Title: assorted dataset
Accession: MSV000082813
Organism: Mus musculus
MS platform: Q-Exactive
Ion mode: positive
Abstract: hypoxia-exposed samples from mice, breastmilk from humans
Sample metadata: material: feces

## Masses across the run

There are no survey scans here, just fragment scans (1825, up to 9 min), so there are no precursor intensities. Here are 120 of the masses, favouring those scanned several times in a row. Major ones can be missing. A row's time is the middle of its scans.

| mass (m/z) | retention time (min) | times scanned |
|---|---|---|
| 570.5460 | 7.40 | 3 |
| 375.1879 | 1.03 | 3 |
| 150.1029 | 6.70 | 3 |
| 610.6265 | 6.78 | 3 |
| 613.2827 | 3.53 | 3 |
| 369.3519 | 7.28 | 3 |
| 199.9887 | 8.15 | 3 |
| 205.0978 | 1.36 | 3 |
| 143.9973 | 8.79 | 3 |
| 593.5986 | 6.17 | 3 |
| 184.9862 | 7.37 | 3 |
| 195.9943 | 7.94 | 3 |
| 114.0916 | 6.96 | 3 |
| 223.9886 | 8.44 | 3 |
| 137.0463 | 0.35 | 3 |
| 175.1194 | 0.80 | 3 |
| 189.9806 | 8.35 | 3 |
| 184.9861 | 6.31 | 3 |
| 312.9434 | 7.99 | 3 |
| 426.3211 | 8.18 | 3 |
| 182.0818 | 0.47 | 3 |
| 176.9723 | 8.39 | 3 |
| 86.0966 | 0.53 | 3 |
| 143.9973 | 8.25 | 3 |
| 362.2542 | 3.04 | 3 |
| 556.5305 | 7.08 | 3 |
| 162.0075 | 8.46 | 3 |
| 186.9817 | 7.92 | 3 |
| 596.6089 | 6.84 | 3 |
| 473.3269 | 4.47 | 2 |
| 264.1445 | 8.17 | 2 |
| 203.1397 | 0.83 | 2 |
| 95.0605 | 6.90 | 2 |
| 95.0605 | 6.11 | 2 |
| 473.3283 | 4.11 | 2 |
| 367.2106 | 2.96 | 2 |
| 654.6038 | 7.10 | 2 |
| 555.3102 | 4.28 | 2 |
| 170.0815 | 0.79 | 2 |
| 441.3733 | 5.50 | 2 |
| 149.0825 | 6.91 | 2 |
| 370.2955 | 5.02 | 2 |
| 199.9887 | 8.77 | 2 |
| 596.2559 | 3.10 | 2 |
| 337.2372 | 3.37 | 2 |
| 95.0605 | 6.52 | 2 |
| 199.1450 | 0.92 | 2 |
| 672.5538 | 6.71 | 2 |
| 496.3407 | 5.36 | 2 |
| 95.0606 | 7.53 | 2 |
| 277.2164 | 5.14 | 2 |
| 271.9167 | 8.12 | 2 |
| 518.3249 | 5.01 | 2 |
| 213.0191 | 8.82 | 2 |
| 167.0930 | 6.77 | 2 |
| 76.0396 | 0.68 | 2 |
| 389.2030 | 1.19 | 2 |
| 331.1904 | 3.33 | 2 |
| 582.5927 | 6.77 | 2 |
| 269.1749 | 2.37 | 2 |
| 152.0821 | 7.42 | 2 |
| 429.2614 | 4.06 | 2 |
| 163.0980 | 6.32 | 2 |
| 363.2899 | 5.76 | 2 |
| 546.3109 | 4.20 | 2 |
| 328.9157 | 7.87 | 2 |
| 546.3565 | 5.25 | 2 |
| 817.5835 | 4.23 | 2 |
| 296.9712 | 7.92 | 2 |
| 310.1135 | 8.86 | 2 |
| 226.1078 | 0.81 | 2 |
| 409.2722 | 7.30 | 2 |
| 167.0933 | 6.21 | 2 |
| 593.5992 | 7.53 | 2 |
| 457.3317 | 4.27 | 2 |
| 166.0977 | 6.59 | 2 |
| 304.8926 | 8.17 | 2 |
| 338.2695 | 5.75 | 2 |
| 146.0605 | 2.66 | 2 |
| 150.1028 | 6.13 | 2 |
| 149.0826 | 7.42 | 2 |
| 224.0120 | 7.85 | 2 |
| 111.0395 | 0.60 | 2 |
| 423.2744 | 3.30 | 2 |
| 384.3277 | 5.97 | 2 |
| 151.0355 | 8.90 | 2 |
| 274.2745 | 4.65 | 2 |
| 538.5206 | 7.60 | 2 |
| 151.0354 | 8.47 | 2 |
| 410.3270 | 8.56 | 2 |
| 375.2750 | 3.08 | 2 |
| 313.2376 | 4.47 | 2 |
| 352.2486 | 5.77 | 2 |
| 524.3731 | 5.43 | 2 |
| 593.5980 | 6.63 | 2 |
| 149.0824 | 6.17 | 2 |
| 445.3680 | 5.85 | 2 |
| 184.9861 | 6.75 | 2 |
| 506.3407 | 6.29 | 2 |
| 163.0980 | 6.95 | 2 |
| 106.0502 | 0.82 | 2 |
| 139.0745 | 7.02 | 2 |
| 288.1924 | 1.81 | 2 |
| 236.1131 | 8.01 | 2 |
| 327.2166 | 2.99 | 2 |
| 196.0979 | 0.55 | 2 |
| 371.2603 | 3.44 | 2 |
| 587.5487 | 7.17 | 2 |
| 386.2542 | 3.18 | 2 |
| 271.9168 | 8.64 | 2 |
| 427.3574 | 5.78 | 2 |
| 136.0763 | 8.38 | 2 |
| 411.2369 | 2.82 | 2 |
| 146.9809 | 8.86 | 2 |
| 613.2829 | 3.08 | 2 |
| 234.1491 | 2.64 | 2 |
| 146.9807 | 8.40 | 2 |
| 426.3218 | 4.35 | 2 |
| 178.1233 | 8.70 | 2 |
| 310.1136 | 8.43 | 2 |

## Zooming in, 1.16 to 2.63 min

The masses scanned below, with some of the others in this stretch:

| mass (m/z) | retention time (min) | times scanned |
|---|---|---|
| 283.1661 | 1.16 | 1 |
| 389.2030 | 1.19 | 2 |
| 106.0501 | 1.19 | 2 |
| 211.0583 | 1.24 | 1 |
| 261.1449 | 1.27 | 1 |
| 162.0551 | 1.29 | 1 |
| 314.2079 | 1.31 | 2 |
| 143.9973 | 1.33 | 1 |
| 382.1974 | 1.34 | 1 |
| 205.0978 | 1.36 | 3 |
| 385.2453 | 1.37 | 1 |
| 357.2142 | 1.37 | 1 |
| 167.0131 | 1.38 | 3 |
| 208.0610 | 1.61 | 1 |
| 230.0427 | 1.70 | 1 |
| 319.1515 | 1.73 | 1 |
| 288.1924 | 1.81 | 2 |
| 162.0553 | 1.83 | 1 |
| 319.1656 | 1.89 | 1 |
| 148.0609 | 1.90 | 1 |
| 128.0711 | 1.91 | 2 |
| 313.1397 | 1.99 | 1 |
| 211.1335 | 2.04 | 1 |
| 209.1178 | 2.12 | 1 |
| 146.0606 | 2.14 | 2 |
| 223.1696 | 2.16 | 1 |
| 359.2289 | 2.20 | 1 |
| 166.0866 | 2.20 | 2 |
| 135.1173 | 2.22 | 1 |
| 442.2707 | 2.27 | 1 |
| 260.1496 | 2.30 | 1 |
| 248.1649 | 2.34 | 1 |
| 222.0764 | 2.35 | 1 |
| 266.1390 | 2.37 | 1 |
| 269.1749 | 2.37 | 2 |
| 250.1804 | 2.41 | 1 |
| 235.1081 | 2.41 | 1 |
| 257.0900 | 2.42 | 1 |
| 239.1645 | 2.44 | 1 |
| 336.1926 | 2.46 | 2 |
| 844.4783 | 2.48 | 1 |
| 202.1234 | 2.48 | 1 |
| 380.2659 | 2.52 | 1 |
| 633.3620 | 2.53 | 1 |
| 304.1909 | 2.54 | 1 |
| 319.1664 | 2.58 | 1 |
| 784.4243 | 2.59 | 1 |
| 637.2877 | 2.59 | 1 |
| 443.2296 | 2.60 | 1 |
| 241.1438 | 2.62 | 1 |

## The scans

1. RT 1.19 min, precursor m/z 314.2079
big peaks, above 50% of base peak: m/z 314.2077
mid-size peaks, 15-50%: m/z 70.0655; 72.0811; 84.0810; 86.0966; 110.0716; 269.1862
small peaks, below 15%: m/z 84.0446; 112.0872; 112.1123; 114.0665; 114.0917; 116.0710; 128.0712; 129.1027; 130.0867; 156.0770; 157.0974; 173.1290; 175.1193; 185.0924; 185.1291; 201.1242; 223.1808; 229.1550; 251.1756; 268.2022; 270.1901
Ion formula probably C15H28N3O4+. Confidence 0.54.
Peaks:
m/z 314.2077 C15H28N3O4+ (precursor)
m/z 269.1862 C14H25N2O3+ loss of CH3NO
m/z 268.2022 C14H26N3O2+ loss of CH2O2
m/z 251.1756 C14H23N2O2+ loss of CH5NO2
m/z 229.1550 C11H21N2O3+ loss of C4H7NO
m/z 223.1808 C13H23N2O+ loss of C2H5NO3
m/z 201.1242 C9H17N2O3+ loss of C6H11NO
m/z 185.1291 C9H17N2O2+ loss of C6H11NO2
m/z 185.0924 C8H13N2O3+ loss of C7H15NO
m/z 173.1290 C8H17N2O2+ loss of C7H11NO2
m/z 157.0974 C7H13N2O2+ loss of C8H15NO2
m/z 156.0770 C6H10N3O2+ loss of C9H18O2
m/z 130.0867 C6H12NO2+ loss of C9H16N2O2
m/z 129.1027 C6H13N2O+ loss of C9H15NO3
m/z 128.0712 C6H10NO2+ loss of C9H18N2O2
m/z 116.0710 C5H10NO2+ loss of C10H18N2O2
m/z 114.0917 C6H12NO+
m/z 114.0665 C4H8N3O+
m/z 112.1123 C7H14N+
m/z 112.0872 C5H10N3+
m/z 110.0716 C5H8N3+
m/z 86.0966 C5H12N+
m/z 84.0810 C5H10N+
m/z 84.0446 C4H6NO+
m/z 72.0811 C4H10N+
m/z 70.0655 C4H8N+

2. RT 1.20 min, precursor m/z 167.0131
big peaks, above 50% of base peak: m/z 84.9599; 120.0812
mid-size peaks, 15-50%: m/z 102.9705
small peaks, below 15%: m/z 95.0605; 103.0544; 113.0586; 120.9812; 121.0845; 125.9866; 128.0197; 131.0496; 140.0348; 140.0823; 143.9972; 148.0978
Probably not a sample metabolite as such: calcium adduct ion, CaC5H7N2O2+. Confidence 0.86.

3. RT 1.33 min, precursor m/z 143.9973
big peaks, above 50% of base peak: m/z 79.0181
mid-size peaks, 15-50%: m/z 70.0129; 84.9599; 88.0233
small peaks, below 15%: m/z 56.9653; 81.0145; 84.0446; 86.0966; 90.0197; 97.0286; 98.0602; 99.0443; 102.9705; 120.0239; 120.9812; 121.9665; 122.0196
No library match. No formula scored well. Small ions: 79.0181 C5H3O+.

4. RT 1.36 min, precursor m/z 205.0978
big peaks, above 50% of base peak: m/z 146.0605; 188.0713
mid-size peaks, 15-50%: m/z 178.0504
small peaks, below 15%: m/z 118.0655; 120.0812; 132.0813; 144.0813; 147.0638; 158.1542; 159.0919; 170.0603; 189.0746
Tryptophan, C11H12N2O2, [M+H]+, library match (level 2). SMILES NC(Cc1c[nH]c2ccccc12)C(=O)O Ambiguous: O=C(O)CNCc1c[nH]c2ccccc12 fits too. Compound class: Organoheterocyclic compounds > Indoles and derivatives.
Peaks:
m/z 188.0713 C11H10NO2+ loss of NH3
m/z 170.0603 C11H8NO+ loss of H2O + NH3
m/z 159.0919 C10H11N2+ loss of CH2O2
m/z 146.0605 C9H8NO+ loss of C2H5NO
m/z 144.0813 C10H10N+ loss of CH3NO2
m/z 132.0813 C9H10N+ loss of C2H3NO2
m/z 118.0655 C8H8N+ loss of C3H5NO2

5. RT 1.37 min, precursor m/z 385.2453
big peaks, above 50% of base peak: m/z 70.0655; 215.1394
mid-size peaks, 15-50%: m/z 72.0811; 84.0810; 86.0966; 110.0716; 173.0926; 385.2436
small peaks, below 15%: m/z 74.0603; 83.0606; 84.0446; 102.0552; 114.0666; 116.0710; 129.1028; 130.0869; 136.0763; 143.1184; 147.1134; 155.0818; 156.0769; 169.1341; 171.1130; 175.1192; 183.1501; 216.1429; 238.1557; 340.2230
Likely formula C18H32N4O5 ([M+H]+, ion C18H33N4O5+). Confidence 0.91. Likely class: Polypeptides.
Peaks:
m/z 385.2436 C18H33N4O5+ (precursor)
m/z 340.2230 C17H30N3O4+ loss of CH3NO
m/z 238.1557 C12H20N3O2+ loss of C6H13NO3
m/z 215.1394 C10H19N2O3+ loss of C8H14N2O2
m/z 183.1501 C10H19N2O+
m/z 175.1192 C6H15N4O2+
m/z 173.0926 C7H13N2O3+
m/z 171.1130 C8H15N2O2+
m/z 169.1341 C9H17N2O+
m/z 156.0769 C6H10N3O2+
m/z 155.0818 C7H11N2O2+
m/z 147.1134 C6H15N2O2+
m/z 143.1184 C7H15N2O+
m/z 136.0763 C8H10NO+
m/z 130.0869 C6H12NO2+
m/z 129.1028 C6H13N2O+
m/z 116.0710 C5H10NO2+
m/z 114.0666 C4H8N3O+
m/z 110.0716 C5H8N3+
m/z 102.0552 C4H8NO2+
m/z 86.0966 C5H12N+
m/z 84.0810 C5H10N+
m/z 84.0446 C4H6NO+
m/z 83.0606 C4H7N2+
m/z 74.0603 C3H8NO+
m/z 72.0811 C4H10N+
m/z 70.0655 C4H8N+
Ranked candidates for C18H32N4O5 [M+H]+:
CCC(C)C(NC(=O)CN)C(=O)N1CCCC1C(=O)NC(C(=O)O)C(C)C (in silico), p=0.13
CC(C)CC(NC(=O)CN)C(=O)N1CCCC1C(=O)NC(C(=O)O)C(C)C (in silico), p=0.05
other, p=0.82

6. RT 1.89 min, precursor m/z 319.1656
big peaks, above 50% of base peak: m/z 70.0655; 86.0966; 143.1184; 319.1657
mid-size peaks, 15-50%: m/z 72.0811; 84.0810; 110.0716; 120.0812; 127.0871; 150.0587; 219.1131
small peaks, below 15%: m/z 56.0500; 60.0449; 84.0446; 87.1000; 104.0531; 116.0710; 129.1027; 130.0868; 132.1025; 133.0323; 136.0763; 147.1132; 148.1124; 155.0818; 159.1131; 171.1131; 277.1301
Ion formula probably C17H23N2O4+. The call may need more than this one scan. Confidence 0.76.
Peaks:
m/z 319.1657 C17H23N2O4+ (precursor)
m/z 219.1131 C12H15N2O2+ loss of C5H8O2
m/z 171.1131 C8H15N2O2+ loss of C9H8O2
m/z 159.1131 C7H15N2O2+ loss of C10H8O2
m/z 155.0818 C7H11N2O2+ loss of C10H12O2
m/z 148.1124 C10H14N+ loss of C7H9NO4
m/z 147.1132 C6H15N2O2+ loss of C11H8O2
m/z 143.1184 C7H15N2O+ loss of C10H8O3
m/z 136.0763 C8H10NO+ loss of C9H13NO3
m/z 132.1025 C6H14NO2+ loss of C11H9NO2
m/z 130.0868 C6H12NO2+ loss of C11H11NO2
m/z 129.1027 C6H13N2O+ loss of C11H10O3
m/z 127.0871 C6H11N2O+ loss of C11H12O3
m/z 120.0812 C8H10N+ loss of C9H13NO4
m/z 116.0710 C5H10NO2+
m/z 86.0966 C5H12N+
m/z 84.0810 C5H10N+
m/z 84.0446 C4H6NO+
m/z 72.0811 C4H10N+
m/z 70.0655 C4H8N+
m/z 60.0449 C2H6NO+
m/z 56.0500 C3H6N+

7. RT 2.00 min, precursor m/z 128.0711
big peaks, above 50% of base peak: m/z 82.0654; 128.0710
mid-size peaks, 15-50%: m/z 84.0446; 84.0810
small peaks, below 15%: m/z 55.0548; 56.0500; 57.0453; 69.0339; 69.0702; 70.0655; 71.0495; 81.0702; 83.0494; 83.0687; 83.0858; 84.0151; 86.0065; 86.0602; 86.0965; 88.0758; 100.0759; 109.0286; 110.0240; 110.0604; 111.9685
Likely formula C6H9NO2 ([M+H]+, ion C6H10NO2+). Confidence 0.77.
Peaks:
m/z 128.0710 C6H10NO2+ (precursor)
m/z 110.0604 C6H8NO+ loss of H2O
m/z 100.0759 C5H10NO+ loss of CO
m/z 86.0602 C4H8NO+ loss of C2H2O
m/z 84.0810 C5H10N+ loss of CO2
m/z 84.0446 C4H6NO+ loss of C2H4O
m/z 83.0494 C5H7O+ loss of CH3NO
m/z 82.0654 C5H8N+ loss of CH2O2
m/z 70.0655 C4H8N+ loss of C2H2O2
m/z 55.0548 C4H7+ loss of C2H3NO2
Ranked candidates for C6H11NO3 [M+H-H2O]+:
Allysine, NC(CCCC=O)C(=O)O, p=0.10
5-oxo-norleucine, CC(=O)CCC(N)C(=O)O, p=0.05
other, p=0.85

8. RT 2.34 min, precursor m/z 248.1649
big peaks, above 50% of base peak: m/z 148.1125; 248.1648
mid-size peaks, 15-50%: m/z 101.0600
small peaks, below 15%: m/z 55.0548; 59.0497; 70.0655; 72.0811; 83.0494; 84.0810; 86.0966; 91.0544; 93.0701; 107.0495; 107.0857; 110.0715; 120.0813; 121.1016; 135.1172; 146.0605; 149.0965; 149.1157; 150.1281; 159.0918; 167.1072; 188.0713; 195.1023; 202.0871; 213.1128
Composition C15H22NO2+; not identified further. Confidence 1.00.
Peaks:
m/z 248.1648 C15H22NO2+ (precursor)
m/z 148.1125 C10H14N+ loss of C5H8O2
m/z 146.0605 C9H8NO+ loss of C6H14O
m/z 135.1172 C10H15+ loss of C5H7NO2
m/z 120.0813 C8H10N+ loss of C7H12O2
m/z 101.0600 C5H9O2+ loss of C10H13N
m/z 86.0966 C5H12N+ loss of C10H10O2
m/z 84.0810 C5H10N+ loss of C10H12O2
m/z 83.0494 C5H7O+ loss of C10H15NO
m/z 59.0497 C3H7O+ loss of C12H15NO
m/z 55.0548 C4H7+ loss of C11H15NO2

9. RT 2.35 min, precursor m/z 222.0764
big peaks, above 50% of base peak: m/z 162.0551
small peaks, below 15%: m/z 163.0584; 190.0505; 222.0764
Likely formula C11H11NO4 ([M+H]+, ion C11H12NO4+). Confidence 0.96.
Peaks:
m/z 222.0764 C11H12NO4+ (precursor)
m/z 190.0505 C10H8NO3+ loss of CH4O
m/z 162.0551 C9H8NO2+ loss of C2H4O2
Ranked candidates for C11H11NO4 [M+H]+:
Methyl 5-hydroxyoxindole-3-acetate, COC(=O)CC1C(=O)Nc2ccc(O)cc21, p=0.12
other, p=0.88

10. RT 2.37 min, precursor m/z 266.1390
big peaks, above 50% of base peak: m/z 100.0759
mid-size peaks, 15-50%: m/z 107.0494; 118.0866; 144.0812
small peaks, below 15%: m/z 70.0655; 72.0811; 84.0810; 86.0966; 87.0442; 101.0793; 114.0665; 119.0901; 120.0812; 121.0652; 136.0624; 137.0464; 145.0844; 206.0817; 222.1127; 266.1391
Composition C14H20NO4+; not identified further. Confidence 1.00.
Peaks:
m/z 266.1391 C14H20NO4+ (precursor)
m/z 144.0812 C10H10N+ loss of C4H10O4
m/z 120.0812 C8H10N+ loss of C6H10O4
m/z 118.0866 C5H12NO2+ loss of C9H8O2
m/z 107.0494 C7H7O+ loss of C7H13NO3
m/z 100.0759 C5H10NO+ loss of C9H10O3
m/z 87.0442 C4H7O2+ loss of C10H13NO2
m/z 84.0810 C5H10N+ loss of C9H10O4
m/z 72.0811 C4H10N+ loss of C10H10O4

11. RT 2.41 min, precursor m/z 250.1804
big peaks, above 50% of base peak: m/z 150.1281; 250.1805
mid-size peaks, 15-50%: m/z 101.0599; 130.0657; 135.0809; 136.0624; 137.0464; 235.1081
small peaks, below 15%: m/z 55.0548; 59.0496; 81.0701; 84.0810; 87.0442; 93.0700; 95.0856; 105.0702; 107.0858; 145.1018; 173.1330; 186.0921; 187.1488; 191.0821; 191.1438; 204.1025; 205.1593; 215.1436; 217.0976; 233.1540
Ion formula probably C15H24NO2+. Confidence 0.90.
Peaks:
m/z 250.1805 C15H24NO2+ (precursor)
m/z 233.1540 C15H21O2+ loss of NH3
m/z 215.1436 C15H19O+ loss of H2O + NH3
m/z 205.1593 C14H21O+ loss of CH3NO
m/z 191.1438 C13H19O+ loss of C2H5NO
m/z 187.1488 C14H19+ loss of CH5NO2
m/z 173.1330 C13H17+ loss of C2H7NO2
m/z 150.1281 C10H16N+ loss of C5H8O2
m/z 145.1018 C11H13+ loss of C4H11NO2
m/z 135.0809 C9H11O+ loss of C6H13NO
m/z 130.0657 C9H8N+
m/z 107.0858 C8H11+ loss of C7H13NO2
m/z 105.0702 C8H9+ loss of C7H15NO2
m/z 101.0599 C5H9O2+ loss of C10H15N
m/z 95.0856 C7H11+ loss of C8H13NO2
m/z 93.0700 C7H9+ loss of C8H15NO2
m/z 87.0442 C4H7O2+ loss of C11H17N
m/z 84.0810 C5H10N+ loss of C10H14O2
m/z 81.0701 C6H9+ loss of C9H15NO2
m/z 59.0496 C3H7O+ loss of C12H17NO
m/z 55.0548 C4H7+ loss of C11H17NO2

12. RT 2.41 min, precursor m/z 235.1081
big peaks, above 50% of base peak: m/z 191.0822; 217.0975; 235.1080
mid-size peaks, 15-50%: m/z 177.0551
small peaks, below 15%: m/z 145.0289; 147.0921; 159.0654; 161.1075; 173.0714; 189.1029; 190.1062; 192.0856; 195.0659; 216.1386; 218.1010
Composition C12H15N2O3+; not identified further. Confidence 1.00.
Peaks:
m/z 235.1080 C12H15N2O3+ (precursor)
m/z 217.0975 C12H13N2O2+ loss of H2O
m/z 191.0822 C10H11N2O2+ loss of C2H4O
m/z 189.1029 C11H13N2O+ loss of CH2O2
m/z 177.0551 C10H9O3+ loss of C2H6N2
m/z 173.0714 C10H9N2O+ loss of C2H6O2
m/z 161.1075 C10H13N2+ loss of C2H2O3
m/z 147.0921 C9H11N2+ loss of C3H4O3
m/z 145.0289 C9H5O2+ loss of C3H10N2O

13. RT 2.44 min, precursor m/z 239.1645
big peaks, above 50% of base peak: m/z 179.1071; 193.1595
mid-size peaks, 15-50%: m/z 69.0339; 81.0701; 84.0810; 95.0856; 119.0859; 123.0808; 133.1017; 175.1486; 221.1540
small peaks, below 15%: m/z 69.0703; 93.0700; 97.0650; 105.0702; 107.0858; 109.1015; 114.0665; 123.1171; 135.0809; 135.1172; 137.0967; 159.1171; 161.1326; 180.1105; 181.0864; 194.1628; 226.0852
Formula only (level 4): ion C14H23O3+; adduct uncertain.
Peaks:
m/z 221.1540 C14H21O2+ loss of H2O
m/z 193.1595 C13H21O+ loss of CH2O2
m/z 181.0864 C10H13O3+ loss of C4H10
m/z 179.1071 C11H15O2+ loss of C3H8O
m/z 175.1486 C13H19+ loss of CH2O2 + H2O
m/z 161.1326 C12H17+ loss of C2H6O3
m/z 159.1171 C12H15+
m/z 137.0967 C9H13O+ loss of C5H10O2
m/z 135.1172 C10H15+ loss of C4H8O3
m/z 135.0809 C9H11O+ loss of C5H12O2
m/z 123.1171 C9H15+ loss of C5H8O3
m/z 123.0808 C8H11O+ loss of C6H12O2
m/z 119.0859 C9H11+ loss of C5H12O3
m/z 109.1015 C8H13+ loss of C6H10O3
m/z 107.0858 C8H11+ loss of C6H12O3
m/z 105.0702 C8H9+ loss of C6H14O3
m/z 97.0650 C6H9O+ loss of C8H14O2
m/z 95.0856 C7H11+ loss of C7H12O3
m/z 93.0700 C7H9+ loss of C7H14O3
m/z 81.0701 C6H9+ loss of C8H14O3
m/z 69.0703 C5H9+ loss of C9H14O3
m/z 69.0339 C4H5O+ loss of C10H18O2

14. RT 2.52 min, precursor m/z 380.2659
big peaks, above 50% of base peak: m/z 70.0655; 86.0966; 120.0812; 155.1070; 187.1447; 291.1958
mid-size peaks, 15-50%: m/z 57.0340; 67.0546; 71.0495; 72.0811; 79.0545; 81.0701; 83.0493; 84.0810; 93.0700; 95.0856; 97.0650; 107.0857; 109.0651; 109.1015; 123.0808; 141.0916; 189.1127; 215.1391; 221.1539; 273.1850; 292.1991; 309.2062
Ion formula probably C18H38NO7+. Confidence 0.78.
Peaks:
m/z 309.2062 C18H29O4+
m/z 291.1958 C18H27O3+
m/z 189.1127 C9H17O4+ loss of C9H21NO3
m/z 155.1070 C9H15O2+
m/z 141.0916 C8H13O2+
m/z 123.0808 C8H11O+
m/z 109.1015 C8H13+
m/z 109.0651 C7H9O+
m/z 107.0857 C8H11+
m/z 97.0650 C6H9O+
m/z 95.0856 C7H11+
m/z 93.0700 C7H9+
m/z 83.0493 C5H7O+
m/z 81.0701 C6H9+
m/z 79.0545 C6H7+
m/z 71.0495 C4H7O+
m/z 67.0546 C5H7+
m/z 57.0340 C3H5O+

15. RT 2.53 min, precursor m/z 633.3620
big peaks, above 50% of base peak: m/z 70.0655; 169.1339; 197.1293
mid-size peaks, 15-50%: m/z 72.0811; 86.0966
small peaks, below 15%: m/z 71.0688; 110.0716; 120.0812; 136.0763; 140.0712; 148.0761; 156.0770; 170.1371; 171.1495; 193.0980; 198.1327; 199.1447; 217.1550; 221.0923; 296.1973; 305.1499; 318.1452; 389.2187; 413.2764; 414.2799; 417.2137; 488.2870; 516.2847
Likely formula C31H48N6O8 ([M+H]+, ion C31H49N6O8+). Confidence 0.94. Likely class: Polypeptides.
Peaks:
m/z 417.2137 C21H29N4O5+
m/z 413.2764 C20H37N4O5+
m/z 318.1452 C16H20N3O4+
m/z 305.1499 C16H21N2O4+
m/z 296.1973 C15H26N3O3+
m/z 221.0923 C11H13N2O3+
m/z 217.1550 C10H21N2O3+
m/z 197.1293 C10H17N2O2+
m/z 193.0980 C10H13N2O2+
m/z 171.1495 C9H19N2O+
m/z 169.1339 C9H17N2O+
m/z 136.0763 C8H10NO+
m/z 120.0812 C8H10N+
m/z 110.0716 C5H8N3+
m/z 86.0966 C5H12N+
m/z 72.0811 C4H10N+
m/z 70.0655 C4H8N+
Ranked candidates for C31H48N6O8 [M+H]+:
CC(C)C(NC(=O)C(NC(=O)C(NC(=O)C1CCCN1C(=O)C(Cc1ccc(O)cc1)NC(=O)CN)C(C)C)C(C)C)C(=O)O (in silico), p=0.22
other, p=0.78

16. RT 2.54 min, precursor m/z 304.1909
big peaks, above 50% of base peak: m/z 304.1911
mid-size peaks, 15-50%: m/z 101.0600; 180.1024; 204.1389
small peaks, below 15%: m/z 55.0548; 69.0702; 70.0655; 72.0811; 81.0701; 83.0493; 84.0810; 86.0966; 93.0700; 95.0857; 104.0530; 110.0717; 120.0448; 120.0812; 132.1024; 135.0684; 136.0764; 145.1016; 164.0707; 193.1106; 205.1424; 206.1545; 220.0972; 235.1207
Composition C18H26NO3+; not identified further. Confidence 0.94.
Peaks:
m/z 304.1911 C18H26NO3+ (precursor)
m/z 235.1207 C13H17NO3+•
m/z 220.0972 C12H14NO3+ loss of C6H12
m/z 206.1545 C13H20NO+ loss of C5H6O2
m/z 204.1389 C13H18NO+ loss of C5H8O2
m/z 193.1106 C11H15NO2+•
m/z 180.1024 C10H14NO2+ loss of C8H12O
m/z 164.0707 C9H10NO2+ loss of C9H16O
m/z 145.1016 C11H13+ loss of C7H13NO3
m/z 136.0764 C8H10NO+ loss of C10H16O2
m/z 135.0684 C8H9NO+•
m/z 132.1024 C6H14NO2+ loss of C12H12O
m/z 120.0812 C8H10N+ loss of C10H16O3
m/z 120.0448 C7H6NO+ loss of C11H20O2
m/z 101.0600 C5H9O2+
m/z 95.0857 C7H11+
m/z 93.0700 C7H9+
m/z 86.0966 C5H12N+
m/z 84.0810 C5H10N+
m/z 83.0493 C5H7O+
m/z 81.0701 C6H9+
m/z 72.0811 C4H10N+
m/z 70.0655 C4H8N+
m/z 69.0702 C5H9+
m/z 55.0548 C4H7+

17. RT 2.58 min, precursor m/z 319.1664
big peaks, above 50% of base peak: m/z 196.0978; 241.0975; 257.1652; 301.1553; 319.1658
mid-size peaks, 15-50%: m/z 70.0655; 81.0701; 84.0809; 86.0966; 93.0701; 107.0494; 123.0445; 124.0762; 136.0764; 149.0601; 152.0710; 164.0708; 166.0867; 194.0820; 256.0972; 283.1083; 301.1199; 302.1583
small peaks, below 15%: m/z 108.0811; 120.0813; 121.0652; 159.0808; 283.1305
Ion formula probably C17H23N2O4+. A better scan would help confirm this. Confidence 0.90.
Peaks:
m/z 319.1658 C17H23N2O4+ (precursor)
m/z 301.1553 C17H21N2O3+ loss of H2O
m/z 257.1652 C16H21N2O+ loss of CH2O3
m/z 256.0972 C15H14NO3+
m/z 241.0975 C14H13N2O2+
m/z 196.0978 C10H14NO3+ loss of C7H9NO
m/z 194.0820 C10H12NO3+ loss of C7H11NO
m/z 166.0867 C9H12NO2+ loss of C8H11NO2
m/z 164.0708 C9H10NO2+ loss of C8H13NO2
m/z 159.0808 C11H11O+ loss of C6H12N2O3
m/z 152.0710 C8H10NO2+ loss of C9H13NO2
m/z 149.0601 C9H9O2+ loss of C8H14N2O2
m/z 136.0764 C8H10NO+ loss of C9H13NO3
m/z 124.0762 C7H10NO+ loss of C10H13NO3
m/z 123.0445 C7H7O2+ loss of C10H16N2O2
m/z 121.0652 C8H9O+ loss of C9H14N2O3
m/z 120.0813 C8H10N+ loss of C9H13NO4
m/z 108.0811 C7H10N+
m/z 107.0494 C7H7O+
m/z 93.0701 C7H9+
m/z 86.0966 C5H12N+
m/z 84.0809 C5H10N+
m/z 81.0701 C6H9+
m/z 70.0655 C4H8N+

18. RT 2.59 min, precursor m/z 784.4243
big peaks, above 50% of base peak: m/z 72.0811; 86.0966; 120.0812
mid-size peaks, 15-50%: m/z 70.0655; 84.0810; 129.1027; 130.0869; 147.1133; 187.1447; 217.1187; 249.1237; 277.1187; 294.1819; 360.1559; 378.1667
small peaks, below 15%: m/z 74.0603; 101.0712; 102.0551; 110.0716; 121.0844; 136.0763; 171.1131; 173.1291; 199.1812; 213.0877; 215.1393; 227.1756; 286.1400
Likely formula C39H57N7O10 ([M+H]+, ion C39H58N7O10+). Confidence 0.86. Likely class: Carboxylic acids and derivatives. A better scan would help confirm this.
Peaks:
m/z 360.1559 C18H22N3O5+
m/z 294.1819 C15H24N3O3+
m/z 286.1400 C12H20N3O5+
m/z 277.1187 C14H17N2O4+
m/z 249.1237 C13H17N2O3+
m/z 227.1756 C12H23N2O2+
m/z 217.1187 C9H17N2O4+
m/z 215.1393 C10H19N2O3+
m/z 213.0877 C9H13N2O4+
m/z 199.1812 C11H23N2O+
m/z 187.1447 C9H19N2O2+
m/z 173.1291 C8H17N2O2+
m/z 171.1131 C8H15N2O2+
m/z 147.1133 C6H15N2O2+
m/z 136.0763 C8H10NO+
m/z 130.0869 C6H12NO2+
m/z 129.1027 C6H13N2O+
m/z 120.0812 C8H10N+
m/z 110.0716 C5H8N3+
m/z 102.0551 C4H8NO2+
m/z 101.0712 C4H9N2O+
m/z 86.0966 C5H12N+
m/z 84.0810 C5H10N+
m/z 74.0603 C3H8NO+
m/z 72.0811 C4H10N+
m/z 70.0655 C4H8N+

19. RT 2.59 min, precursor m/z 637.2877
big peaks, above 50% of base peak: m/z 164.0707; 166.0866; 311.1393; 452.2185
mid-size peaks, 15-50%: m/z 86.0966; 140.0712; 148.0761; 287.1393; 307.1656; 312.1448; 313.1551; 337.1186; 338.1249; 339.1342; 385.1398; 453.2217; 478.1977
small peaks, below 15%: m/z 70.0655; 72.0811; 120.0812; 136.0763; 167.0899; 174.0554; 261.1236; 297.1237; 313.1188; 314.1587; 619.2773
Ion formula probably C33H41N4O9+. Confidence 0.74.
Peaks:
m/z 619.2773 C33H39N4O8+ loss of H2O
m/z 478.1977 C26H28N3O6+ loss of C7H13NO3
m/z 452.2185 C25H30N3O5+ loss of C8H11NO4
m/z 385.1398 C20H21N2O6+
m/z 339.1342 C19H19N2O4+
m/z 338.1249 C16H20NO7+
m/z 337.1186 C19H17N2O4+
m/z 313.1551 C18H21N2O3+
m/z 313.1188 C17H17N2O4+
m/z 311.1393 C18H19N2O3+
m/z 307.1656 C16H23N2O4+
m/z 297.1237 C17H17N2O3+
m/z 287.1393 C16H19N2O3+
m/z 261.1236 C14H17N2O3+
m/z 174.0554 C10H8NO2+
m/z 166.0866 C9H12NO2+
m/z 164.0707 C9H10NO2+
m/z 148.0761 C9H10NO+
m/z 140.0712 C7H10NO2+
m/z 136.0763 C8H10NO+
m/z 120.0812 C8H10N+
m/z 86.0966 C5H12N+
m/z 72.0811 C4H10N+
m/z 70.0655 C4H8N+

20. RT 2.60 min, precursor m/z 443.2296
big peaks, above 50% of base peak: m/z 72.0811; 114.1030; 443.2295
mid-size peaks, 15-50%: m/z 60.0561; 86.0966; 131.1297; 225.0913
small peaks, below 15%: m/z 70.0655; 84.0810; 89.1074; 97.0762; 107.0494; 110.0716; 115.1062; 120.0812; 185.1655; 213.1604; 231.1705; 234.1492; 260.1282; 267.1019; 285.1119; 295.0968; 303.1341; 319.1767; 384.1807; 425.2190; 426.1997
Likely formula C23H30N4O5 ([M+H]+, ion C23H31N4O5+). Confidence 0.98.
Peaks:
m/z 443.2295 C23H31N4O5+ (precursor)
m/z 425.2190 C23H29N4O4+ loss of H2O
m/z 384.1807 C22H26NO5+ loss of CH5N3
m/z 319.1767 C16H23N4O3+ loss of C7H8O2
m/z 303.1341 C16H19N2O4+ loss of C7H12N2O
m/z 295.0968 C18H15O4+ loss of C5H16N4O
m/z 285.1119 C17H17O4+ loss of C6H14N4O
m/z 267.1019 C17H15O3+ loss of C6H16N4O2
m/z 260.1282 C15H18NO3+ loss of C8H13N3O2
m/z 234.1492 C14H20NO2+
m/z 231.1705 C11H23N2O3+
m/z 225.0913 C15H13O2+
m/z 213.1604 C11H21N2O2+
m/z 185.1655 C10H21N2O+
m/z 131.1297 C5H15N4+
m/z 120.0812 C8H10N+
m/z 114.1030 C5H12N3+
m/z 110.0716 C5H8N3+
m/z 107.0494 C7H7O+
m/z 97.0762 C5H9N2+
m/z 86.0966 C5H12N+
m/z 84.0810 C5H10N+
m/z 72.0811 C4H10N+
m/z 70.0655 C4H8N+

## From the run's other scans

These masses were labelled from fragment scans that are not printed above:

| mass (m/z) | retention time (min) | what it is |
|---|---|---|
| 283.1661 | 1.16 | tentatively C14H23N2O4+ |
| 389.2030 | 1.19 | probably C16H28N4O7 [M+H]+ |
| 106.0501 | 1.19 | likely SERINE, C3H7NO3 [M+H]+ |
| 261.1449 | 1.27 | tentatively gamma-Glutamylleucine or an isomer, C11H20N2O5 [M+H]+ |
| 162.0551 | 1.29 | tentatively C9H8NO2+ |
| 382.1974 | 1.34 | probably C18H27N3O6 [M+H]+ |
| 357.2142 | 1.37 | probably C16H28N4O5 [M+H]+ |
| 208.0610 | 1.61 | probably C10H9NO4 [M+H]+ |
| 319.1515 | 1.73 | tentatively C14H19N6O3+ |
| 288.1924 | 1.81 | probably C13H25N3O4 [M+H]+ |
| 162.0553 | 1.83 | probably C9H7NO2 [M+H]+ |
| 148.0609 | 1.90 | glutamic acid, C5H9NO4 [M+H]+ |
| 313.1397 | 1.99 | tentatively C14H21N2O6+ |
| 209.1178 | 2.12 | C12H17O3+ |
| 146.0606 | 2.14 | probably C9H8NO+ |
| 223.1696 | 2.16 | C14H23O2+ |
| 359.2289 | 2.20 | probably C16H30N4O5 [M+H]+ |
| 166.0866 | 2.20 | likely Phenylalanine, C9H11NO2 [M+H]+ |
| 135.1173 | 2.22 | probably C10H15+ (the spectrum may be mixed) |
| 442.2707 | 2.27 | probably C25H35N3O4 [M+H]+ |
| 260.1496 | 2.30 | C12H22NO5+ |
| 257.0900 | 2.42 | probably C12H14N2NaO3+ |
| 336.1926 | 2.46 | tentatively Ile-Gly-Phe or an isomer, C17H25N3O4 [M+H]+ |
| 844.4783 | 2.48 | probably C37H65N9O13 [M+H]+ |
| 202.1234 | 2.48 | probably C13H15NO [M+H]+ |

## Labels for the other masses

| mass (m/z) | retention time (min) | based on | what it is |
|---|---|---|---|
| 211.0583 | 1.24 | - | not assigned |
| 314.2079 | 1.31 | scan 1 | tentatively C15H28N3O4+ |
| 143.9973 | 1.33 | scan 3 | not assigned |
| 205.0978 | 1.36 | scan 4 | putatively Tryptophan or an isomer, C11H12N2O2 [M+H]+ |
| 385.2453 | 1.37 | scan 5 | probably C18H32N4O5 [M+H]+ |
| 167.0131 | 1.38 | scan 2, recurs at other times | probably a calcium adduct ion (perhaps background, or a peak's tail) |
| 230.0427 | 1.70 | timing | probably [M+Na]+ of the molecule that gives 208.0610 (C10H9NO4) |
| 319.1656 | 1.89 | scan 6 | tentatively C17H23N2O4+ |
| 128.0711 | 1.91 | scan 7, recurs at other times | probably C6H9NO2 [M+H]+ (perhaps background, or a peak's tail) |
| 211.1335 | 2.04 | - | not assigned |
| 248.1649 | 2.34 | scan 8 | C15H22NO2+ |
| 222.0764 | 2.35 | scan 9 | probably C11H11NO4 [M+H]+ |
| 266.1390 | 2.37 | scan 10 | C14H20NO4+ |
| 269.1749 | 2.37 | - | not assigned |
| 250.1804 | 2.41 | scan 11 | tentatively C15H24NO2+ |
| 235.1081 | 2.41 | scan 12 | C12H15N2O3+ |
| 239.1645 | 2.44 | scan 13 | C14H23O3+ |
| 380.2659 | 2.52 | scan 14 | tentatively C18H38NO7+ |
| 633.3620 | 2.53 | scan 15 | probably C31H48N6O8 [M+H]+ |
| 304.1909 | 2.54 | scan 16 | C18H26NO3+ |
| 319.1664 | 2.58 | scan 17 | tentatively C17H23N2O4+ |
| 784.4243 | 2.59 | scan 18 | probably C39H57N7O10 [M+H]+ |
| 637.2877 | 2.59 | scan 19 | tentatively C33H41N4O9+ |
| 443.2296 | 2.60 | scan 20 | probably C23H30N4O5 [M+H]+ |
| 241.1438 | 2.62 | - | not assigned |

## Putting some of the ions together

- At 1.61 min, 2 masses probably come from one molecule, C10H9NO4: 208.0610 [M+H]+ and 230.0427 [M+Na]+.